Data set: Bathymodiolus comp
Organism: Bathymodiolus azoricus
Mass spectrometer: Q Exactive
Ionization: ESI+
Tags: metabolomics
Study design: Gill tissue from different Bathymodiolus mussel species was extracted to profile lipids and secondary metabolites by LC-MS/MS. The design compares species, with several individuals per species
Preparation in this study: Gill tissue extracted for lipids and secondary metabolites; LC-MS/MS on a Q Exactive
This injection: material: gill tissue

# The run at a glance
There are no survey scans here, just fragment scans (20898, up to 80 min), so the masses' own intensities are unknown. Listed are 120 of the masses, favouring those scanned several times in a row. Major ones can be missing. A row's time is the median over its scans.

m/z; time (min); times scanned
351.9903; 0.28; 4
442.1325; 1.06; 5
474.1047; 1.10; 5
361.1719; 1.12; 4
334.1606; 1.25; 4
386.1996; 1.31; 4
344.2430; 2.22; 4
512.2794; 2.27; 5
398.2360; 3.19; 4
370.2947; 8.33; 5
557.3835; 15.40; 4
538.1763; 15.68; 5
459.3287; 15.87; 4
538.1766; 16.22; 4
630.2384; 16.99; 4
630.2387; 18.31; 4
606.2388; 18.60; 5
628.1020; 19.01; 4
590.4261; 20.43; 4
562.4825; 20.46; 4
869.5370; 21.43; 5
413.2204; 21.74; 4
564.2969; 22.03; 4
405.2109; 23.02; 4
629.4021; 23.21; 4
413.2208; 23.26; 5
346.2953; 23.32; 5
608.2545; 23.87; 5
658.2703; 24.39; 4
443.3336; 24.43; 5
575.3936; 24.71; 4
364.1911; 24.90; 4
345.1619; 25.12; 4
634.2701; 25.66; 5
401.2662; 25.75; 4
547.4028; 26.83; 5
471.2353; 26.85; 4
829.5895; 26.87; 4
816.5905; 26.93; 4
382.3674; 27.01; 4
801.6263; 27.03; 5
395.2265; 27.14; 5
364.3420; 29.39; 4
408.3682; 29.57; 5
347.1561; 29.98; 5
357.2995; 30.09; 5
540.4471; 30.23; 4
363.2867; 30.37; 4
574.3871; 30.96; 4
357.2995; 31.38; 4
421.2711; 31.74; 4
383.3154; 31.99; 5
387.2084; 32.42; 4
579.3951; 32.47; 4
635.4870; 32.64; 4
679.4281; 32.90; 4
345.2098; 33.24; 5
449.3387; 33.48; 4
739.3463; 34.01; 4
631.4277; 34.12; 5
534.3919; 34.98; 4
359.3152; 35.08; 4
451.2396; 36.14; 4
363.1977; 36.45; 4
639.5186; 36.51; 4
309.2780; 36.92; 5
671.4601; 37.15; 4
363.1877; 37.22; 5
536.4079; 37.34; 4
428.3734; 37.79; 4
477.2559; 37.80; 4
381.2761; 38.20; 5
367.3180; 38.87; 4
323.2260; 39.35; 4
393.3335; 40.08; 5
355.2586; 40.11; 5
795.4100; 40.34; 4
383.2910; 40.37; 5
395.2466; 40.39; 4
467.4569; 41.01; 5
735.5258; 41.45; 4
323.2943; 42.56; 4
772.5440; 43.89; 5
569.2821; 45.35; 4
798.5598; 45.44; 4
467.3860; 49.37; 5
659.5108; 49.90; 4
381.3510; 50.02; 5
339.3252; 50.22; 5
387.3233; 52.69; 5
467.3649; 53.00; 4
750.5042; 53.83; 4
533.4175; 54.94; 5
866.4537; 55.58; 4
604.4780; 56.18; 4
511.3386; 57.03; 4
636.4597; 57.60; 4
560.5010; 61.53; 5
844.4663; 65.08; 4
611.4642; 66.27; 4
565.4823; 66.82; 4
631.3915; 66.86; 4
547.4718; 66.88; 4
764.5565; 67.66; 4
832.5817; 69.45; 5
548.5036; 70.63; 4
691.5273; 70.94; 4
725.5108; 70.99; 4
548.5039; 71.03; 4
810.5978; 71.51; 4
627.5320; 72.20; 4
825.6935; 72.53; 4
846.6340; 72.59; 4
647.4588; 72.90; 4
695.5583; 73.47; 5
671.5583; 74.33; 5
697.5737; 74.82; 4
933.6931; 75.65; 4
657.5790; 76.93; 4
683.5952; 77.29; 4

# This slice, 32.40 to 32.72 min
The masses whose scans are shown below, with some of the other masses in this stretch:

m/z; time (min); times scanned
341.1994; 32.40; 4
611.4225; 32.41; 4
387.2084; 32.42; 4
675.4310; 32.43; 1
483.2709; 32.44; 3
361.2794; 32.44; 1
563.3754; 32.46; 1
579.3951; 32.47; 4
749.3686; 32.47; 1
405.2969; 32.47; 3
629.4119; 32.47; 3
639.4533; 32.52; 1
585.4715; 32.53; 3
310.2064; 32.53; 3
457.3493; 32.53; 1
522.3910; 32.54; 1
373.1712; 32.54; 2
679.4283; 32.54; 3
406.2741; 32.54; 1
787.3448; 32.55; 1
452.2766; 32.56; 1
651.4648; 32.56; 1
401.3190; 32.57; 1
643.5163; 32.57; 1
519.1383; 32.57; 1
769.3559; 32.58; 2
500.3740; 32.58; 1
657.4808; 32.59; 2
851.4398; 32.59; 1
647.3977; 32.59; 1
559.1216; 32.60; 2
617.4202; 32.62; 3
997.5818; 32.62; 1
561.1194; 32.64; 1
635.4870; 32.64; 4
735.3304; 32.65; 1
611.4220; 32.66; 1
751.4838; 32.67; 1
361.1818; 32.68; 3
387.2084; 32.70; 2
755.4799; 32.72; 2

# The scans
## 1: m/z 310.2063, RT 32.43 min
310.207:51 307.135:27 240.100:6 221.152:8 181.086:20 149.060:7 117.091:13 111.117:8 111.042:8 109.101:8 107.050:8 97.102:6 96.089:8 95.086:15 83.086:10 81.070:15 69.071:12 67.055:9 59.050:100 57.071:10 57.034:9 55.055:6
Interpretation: Tentative composition C16H30NaO4+. The selected precursor is its M+1 isotope peak. (p = 0.50)

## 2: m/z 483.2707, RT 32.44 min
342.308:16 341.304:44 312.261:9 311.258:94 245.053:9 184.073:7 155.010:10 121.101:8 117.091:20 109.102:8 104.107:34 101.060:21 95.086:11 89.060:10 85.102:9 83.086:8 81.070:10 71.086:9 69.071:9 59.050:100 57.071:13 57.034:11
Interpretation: Ion C22H44O9P+, likely [M+H]+ of C22H43O9P; structure open. (p = 0.95).
Peaks:
57.034 C3H5O+
57.071 C4H9+
59.050 C3H7O+
69.071 C5H9+
71.086 C5H11+
81.070 C6H9+
83.086 C6H11+
85.102 C6H13+
89.060 C4H9O2+
95.086 C7H11+
101.060 C5H9O2+
109.102 C8H13+
117.091 C6H13O2+
121.101 C9H13+
155.010 C3H8O5P+
311.258 C19H35O3+ loss of C3H9O6P
341.304 C21H41O3+ loss of CH3O6P

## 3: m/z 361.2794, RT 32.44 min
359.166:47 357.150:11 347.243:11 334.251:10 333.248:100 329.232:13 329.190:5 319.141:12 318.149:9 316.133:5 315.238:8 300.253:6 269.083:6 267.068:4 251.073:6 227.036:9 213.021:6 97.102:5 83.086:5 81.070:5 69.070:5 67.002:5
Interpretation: Precursor loses C2H4 to 333.248. Small ions: 83.086 C6H11+, 81.070 C6H9+, 69.070 C5H9+.

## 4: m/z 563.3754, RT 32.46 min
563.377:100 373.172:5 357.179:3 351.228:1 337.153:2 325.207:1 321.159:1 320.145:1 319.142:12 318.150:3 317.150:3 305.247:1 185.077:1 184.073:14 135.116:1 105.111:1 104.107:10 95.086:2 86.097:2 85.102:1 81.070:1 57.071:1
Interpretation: Small ions: 104.107 C5H14NO+, 95.086 C7H11+, 86.097 C5H12N+, 81.070 C6H9+, 57.071 C4H9+.

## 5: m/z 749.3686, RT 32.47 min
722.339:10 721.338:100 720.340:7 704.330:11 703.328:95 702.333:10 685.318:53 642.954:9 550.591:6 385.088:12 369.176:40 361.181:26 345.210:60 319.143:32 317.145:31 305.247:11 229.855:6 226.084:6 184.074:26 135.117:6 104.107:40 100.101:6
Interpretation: Precursor loses C2H4 to 721.338, C2H6O to 703.328. Small ions: 135.117 C10H15+, 104.107 C5H14NO+.

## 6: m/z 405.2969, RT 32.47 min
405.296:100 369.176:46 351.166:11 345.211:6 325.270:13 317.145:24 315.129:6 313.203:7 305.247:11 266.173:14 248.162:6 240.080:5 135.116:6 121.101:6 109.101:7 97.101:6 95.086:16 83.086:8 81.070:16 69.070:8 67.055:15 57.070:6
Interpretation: Small ions: 121.101 C9H13+, 109.101 C8H13+, 97.101 C7H13+, 95.086 C7H11+, 83.086 C6H11+, 81.070 C6H9+, 69.070 C5H9+, 67.055 C5H7+, 57.070 C4H9+.

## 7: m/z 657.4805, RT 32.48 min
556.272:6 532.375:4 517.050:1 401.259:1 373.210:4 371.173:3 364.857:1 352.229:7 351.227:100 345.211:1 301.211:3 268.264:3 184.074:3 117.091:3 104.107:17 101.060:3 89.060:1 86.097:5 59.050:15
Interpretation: Tentative composition C33H69O12+. A better scan would help confirm this. Much of the strong signal is not assigned to this ion.

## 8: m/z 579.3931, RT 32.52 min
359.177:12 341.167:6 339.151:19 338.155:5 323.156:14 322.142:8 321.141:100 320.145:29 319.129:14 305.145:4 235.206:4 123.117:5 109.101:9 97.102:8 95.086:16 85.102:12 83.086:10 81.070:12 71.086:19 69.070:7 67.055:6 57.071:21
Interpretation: Small ions: 123.117 C9H15+, 109.101 C8H13+, 97.102 C7H13+, 95.086 C7H11+, 85.102 C6H13+, 83.086 C6H11+, 81.070 C6H9+, 71.086 C5H11+, 69.070 C5H9+, 67.055 C5H7+, 57.071 C4H9+.

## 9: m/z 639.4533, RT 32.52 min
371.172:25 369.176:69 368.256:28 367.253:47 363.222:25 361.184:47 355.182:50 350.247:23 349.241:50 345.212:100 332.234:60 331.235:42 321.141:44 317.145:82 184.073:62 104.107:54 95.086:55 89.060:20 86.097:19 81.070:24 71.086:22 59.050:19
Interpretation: Small ions: 104.107 C5H14NO+, 95.086 C7H11+, 89.060 C4H9O2+, 86.097 C5H12N+, 81.070 C6H9+, 71.086 C5H11+, 59.050 C3H7O+.

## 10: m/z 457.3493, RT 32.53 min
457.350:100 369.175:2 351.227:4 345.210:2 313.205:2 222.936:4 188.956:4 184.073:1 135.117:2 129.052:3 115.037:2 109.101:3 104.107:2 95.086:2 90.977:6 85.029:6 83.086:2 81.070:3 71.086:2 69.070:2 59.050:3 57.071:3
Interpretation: Small ions: 135.117 C10H15+, 109.101 C8H13+, 104.107 C5H14NO+, 95.086 C7H11+, 85.029 C4H5O2+, 83.086 C6H11+, 81.070 C6H9+, 71.086 C5H11+, 69.070 C5H9+, 59.050 C3H7O+, 57.071 C4H9+.

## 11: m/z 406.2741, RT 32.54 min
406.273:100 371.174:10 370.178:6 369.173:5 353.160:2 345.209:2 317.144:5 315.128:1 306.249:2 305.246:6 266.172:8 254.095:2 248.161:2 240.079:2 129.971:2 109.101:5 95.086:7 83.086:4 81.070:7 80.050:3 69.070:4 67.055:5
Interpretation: Small ions: 109.101 C8H13+, 95.086 C7H11+, 83.086 C6H11+, 81.070 C6H9+, 80.050 C5H6N+, 69.070 C5H9+, 67.055 C5H7+.

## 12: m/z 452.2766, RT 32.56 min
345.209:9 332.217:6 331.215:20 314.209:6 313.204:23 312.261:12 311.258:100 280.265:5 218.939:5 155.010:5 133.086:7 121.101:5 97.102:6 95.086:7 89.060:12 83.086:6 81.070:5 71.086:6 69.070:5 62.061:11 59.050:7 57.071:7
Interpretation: lysophosphatidylethanolamine; LPE 16:1; C21H42NO7P; [M+H]+.
Peaks:
57.071 C4H9+
59.050 C3H7O+
62.061 C2H8NO+
69.070 C5H9+
71.086 C5H11+
81.070 C6H9+
83.086 C6H11+
89.060 C4H9O2+
95.086 C7H11+
97.102 C7H13+
121.101 C9H13+
133.086 C6H13O3+
155.010 C3H8O5P+
280.265 C18H34NO+ loss of C3H9O6P
311.258 C19H35O3+ loss of C2H8NO4P
313.204 C20H27NO2+•
331.215 C20H29NO3+•

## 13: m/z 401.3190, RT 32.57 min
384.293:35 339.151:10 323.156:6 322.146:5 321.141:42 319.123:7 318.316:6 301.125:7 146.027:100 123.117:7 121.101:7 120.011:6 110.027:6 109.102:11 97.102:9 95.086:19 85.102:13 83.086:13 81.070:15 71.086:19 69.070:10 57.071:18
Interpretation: Precursor loses NH3 to 384.293. Small ions: 123.117 C9H15+, 121.101 C9H13+, 109.102 C8H13+, 97.102 C7H13+, 95.086 C7H11+, 85.102 C6H13+, 83.086 C6H11+, 81.070 C6H9+, 71.086 C5H11+, 69.070 C5H9+, 57.071 C4H9+.

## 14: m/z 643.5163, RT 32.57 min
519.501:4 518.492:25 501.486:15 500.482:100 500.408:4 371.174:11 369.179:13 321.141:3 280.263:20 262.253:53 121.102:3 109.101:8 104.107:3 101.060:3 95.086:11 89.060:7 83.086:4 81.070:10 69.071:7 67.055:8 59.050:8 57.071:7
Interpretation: Tentatively CCCCCCCCCC=CCCC=CC(O)C(COP(=O)(O)CCN)NC(=O)CCCCCCCCCCCCCCC or a related isomer (C36H71N2O5P, [M+H]+). (p = 0.52).
Ranked candidates for C36H71N2O5P [M+H]+:
CCCCCCCCCC=CCCC=CC(O)C(COP(=O)(O)CCN)NC(=O)CCCCCCCCCCCCCCC 37%
none of these 63%
Peaks:
57.071 C4H9+
59.050 C3H7O+
67.055 C5H7+
69.071 C5H9+
81.070 C6H9+
83.086 C6H11+
95.086 C7H11+
109.101 C8H13+
262.253 C18H32N+
280.263 C18H34NO+
500.482 C34H62NO+

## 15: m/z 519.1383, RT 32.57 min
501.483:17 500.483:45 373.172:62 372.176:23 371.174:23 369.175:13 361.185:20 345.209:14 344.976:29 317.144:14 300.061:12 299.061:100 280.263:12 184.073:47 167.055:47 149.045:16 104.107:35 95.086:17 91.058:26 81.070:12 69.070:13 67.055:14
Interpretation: Likely metal adduct ion. A better scan would help confirm this. (p = 0.79)

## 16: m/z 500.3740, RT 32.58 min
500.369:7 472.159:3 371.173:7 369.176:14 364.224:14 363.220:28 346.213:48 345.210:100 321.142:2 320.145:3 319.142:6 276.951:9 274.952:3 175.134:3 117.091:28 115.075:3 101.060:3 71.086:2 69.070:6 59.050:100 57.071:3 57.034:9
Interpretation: Small ions: 117.091 C6H13O2+, 69.070 C5H9+, 59.050 C3H7O+, 57.034 C3H5O+.

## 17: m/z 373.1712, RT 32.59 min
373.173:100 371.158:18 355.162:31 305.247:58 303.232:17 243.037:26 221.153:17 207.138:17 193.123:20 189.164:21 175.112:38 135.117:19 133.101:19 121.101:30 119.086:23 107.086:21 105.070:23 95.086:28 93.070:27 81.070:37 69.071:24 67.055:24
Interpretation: Precursor loses H2O to 355.162. Small ions: 135.117 C10H15+, 133.101 C10H13+, 121.101 C9H13+, 119.086 C9H11+, 107.086 C8H11+, 105.070 C8H9+, 95.086 C7H11+, 93.070 C7H9+, 81.070 C6H9+, 69.071 C5H9+, 67.055 C5H7+.

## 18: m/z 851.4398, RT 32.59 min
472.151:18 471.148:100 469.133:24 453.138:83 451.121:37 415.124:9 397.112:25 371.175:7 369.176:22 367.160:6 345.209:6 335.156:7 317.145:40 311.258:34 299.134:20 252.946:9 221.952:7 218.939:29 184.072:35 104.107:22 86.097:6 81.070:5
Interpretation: Small ions: 104.107 C5H14NO+, 86.097 C5H12N+.

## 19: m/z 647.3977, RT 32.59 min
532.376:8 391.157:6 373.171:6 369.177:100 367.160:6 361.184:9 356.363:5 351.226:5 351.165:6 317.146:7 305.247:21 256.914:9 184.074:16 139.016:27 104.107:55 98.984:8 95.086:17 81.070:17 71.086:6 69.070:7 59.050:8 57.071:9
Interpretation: Small ions: 104.107 C5H14NO+, 95.086 C7H11+, 81.070 C6H9+, 71.086 C5H11+, 69.070 C5H9+, 59.050 C3H7O+, 57.071 C4H9+.

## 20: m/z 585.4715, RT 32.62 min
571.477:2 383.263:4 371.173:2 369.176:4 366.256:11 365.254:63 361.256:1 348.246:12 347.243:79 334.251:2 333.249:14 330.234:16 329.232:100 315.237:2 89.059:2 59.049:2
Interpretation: Candidate ion formulas, none certain: C34H65O7+, score 0.69. The first would be C34H64O7 as [M+H]+. Assuming C34H65O7+: assigned ions: 365.254 C18H37O7+, 347.243 C18H35O6+, 329.232 C18H33O5+.

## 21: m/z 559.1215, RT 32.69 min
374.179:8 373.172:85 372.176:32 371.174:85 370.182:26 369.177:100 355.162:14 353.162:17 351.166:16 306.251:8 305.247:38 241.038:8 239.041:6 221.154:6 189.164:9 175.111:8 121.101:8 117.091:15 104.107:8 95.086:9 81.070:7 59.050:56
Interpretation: Small ions: 121.101 C9H13+, 117.091 C6H13O2+, 104.107 C5H14NO+, 95.086 C7H11+, 81.070 C6H9+, 59.050 C3H7O+.

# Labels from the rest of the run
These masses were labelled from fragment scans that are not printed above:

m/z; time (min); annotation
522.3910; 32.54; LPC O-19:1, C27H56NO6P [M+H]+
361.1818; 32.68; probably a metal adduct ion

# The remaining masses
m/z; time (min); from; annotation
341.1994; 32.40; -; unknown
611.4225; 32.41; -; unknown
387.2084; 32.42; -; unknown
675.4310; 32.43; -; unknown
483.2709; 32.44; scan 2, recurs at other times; probably C22H43O9P [M+H]+ (perhaps background, or a peak's tail)
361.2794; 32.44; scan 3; unknown
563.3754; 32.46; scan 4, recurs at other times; unknown (perhaps background, or a peak's tail)
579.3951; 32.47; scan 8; unknown
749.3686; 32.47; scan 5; unknown
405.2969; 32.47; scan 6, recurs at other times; unknown (perhaps background, or a peak's tail)
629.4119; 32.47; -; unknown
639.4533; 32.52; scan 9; unknown
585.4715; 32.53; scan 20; unknown
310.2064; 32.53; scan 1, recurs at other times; perhaps an isotope peak of C16H30NaO4+ (perhaps background, or a peak's tail)
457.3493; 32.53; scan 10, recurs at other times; unknown (perhaps background, or a peak's tail)
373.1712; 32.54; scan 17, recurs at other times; unknown (perhaps background, or a peak's tail)
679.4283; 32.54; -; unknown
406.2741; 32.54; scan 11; unknown
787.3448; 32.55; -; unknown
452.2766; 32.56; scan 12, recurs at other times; LPE 16:1, C21H42NO7P [M+H]+ (perhaps background, or a peak's tail)
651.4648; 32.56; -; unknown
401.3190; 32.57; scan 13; unknown
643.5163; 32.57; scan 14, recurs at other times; tentatively CCCCCCCCCC=CCCC=CC(O)C(COP(=O)(O)CCN)NC(=O)CCCCCCCCCCCCCCC or an isomer, C36H71N2O5P [M+H]+ (perhaps background, or a peak's tail)
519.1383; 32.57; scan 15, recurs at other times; probably a metal adduct ion (perhaps background, or a peak's tail)
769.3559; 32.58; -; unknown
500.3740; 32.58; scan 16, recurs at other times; unknown (perhaps background, or a peak's tail)
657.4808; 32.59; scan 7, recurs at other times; tentatively C33H69O12+ (the spectrum may be mixed) (perhaps background, or a peak's tail)
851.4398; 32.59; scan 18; unknown
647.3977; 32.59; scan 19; unknown
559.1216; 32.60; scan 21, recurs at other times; unknown (perhaps background, or a peak's tail)
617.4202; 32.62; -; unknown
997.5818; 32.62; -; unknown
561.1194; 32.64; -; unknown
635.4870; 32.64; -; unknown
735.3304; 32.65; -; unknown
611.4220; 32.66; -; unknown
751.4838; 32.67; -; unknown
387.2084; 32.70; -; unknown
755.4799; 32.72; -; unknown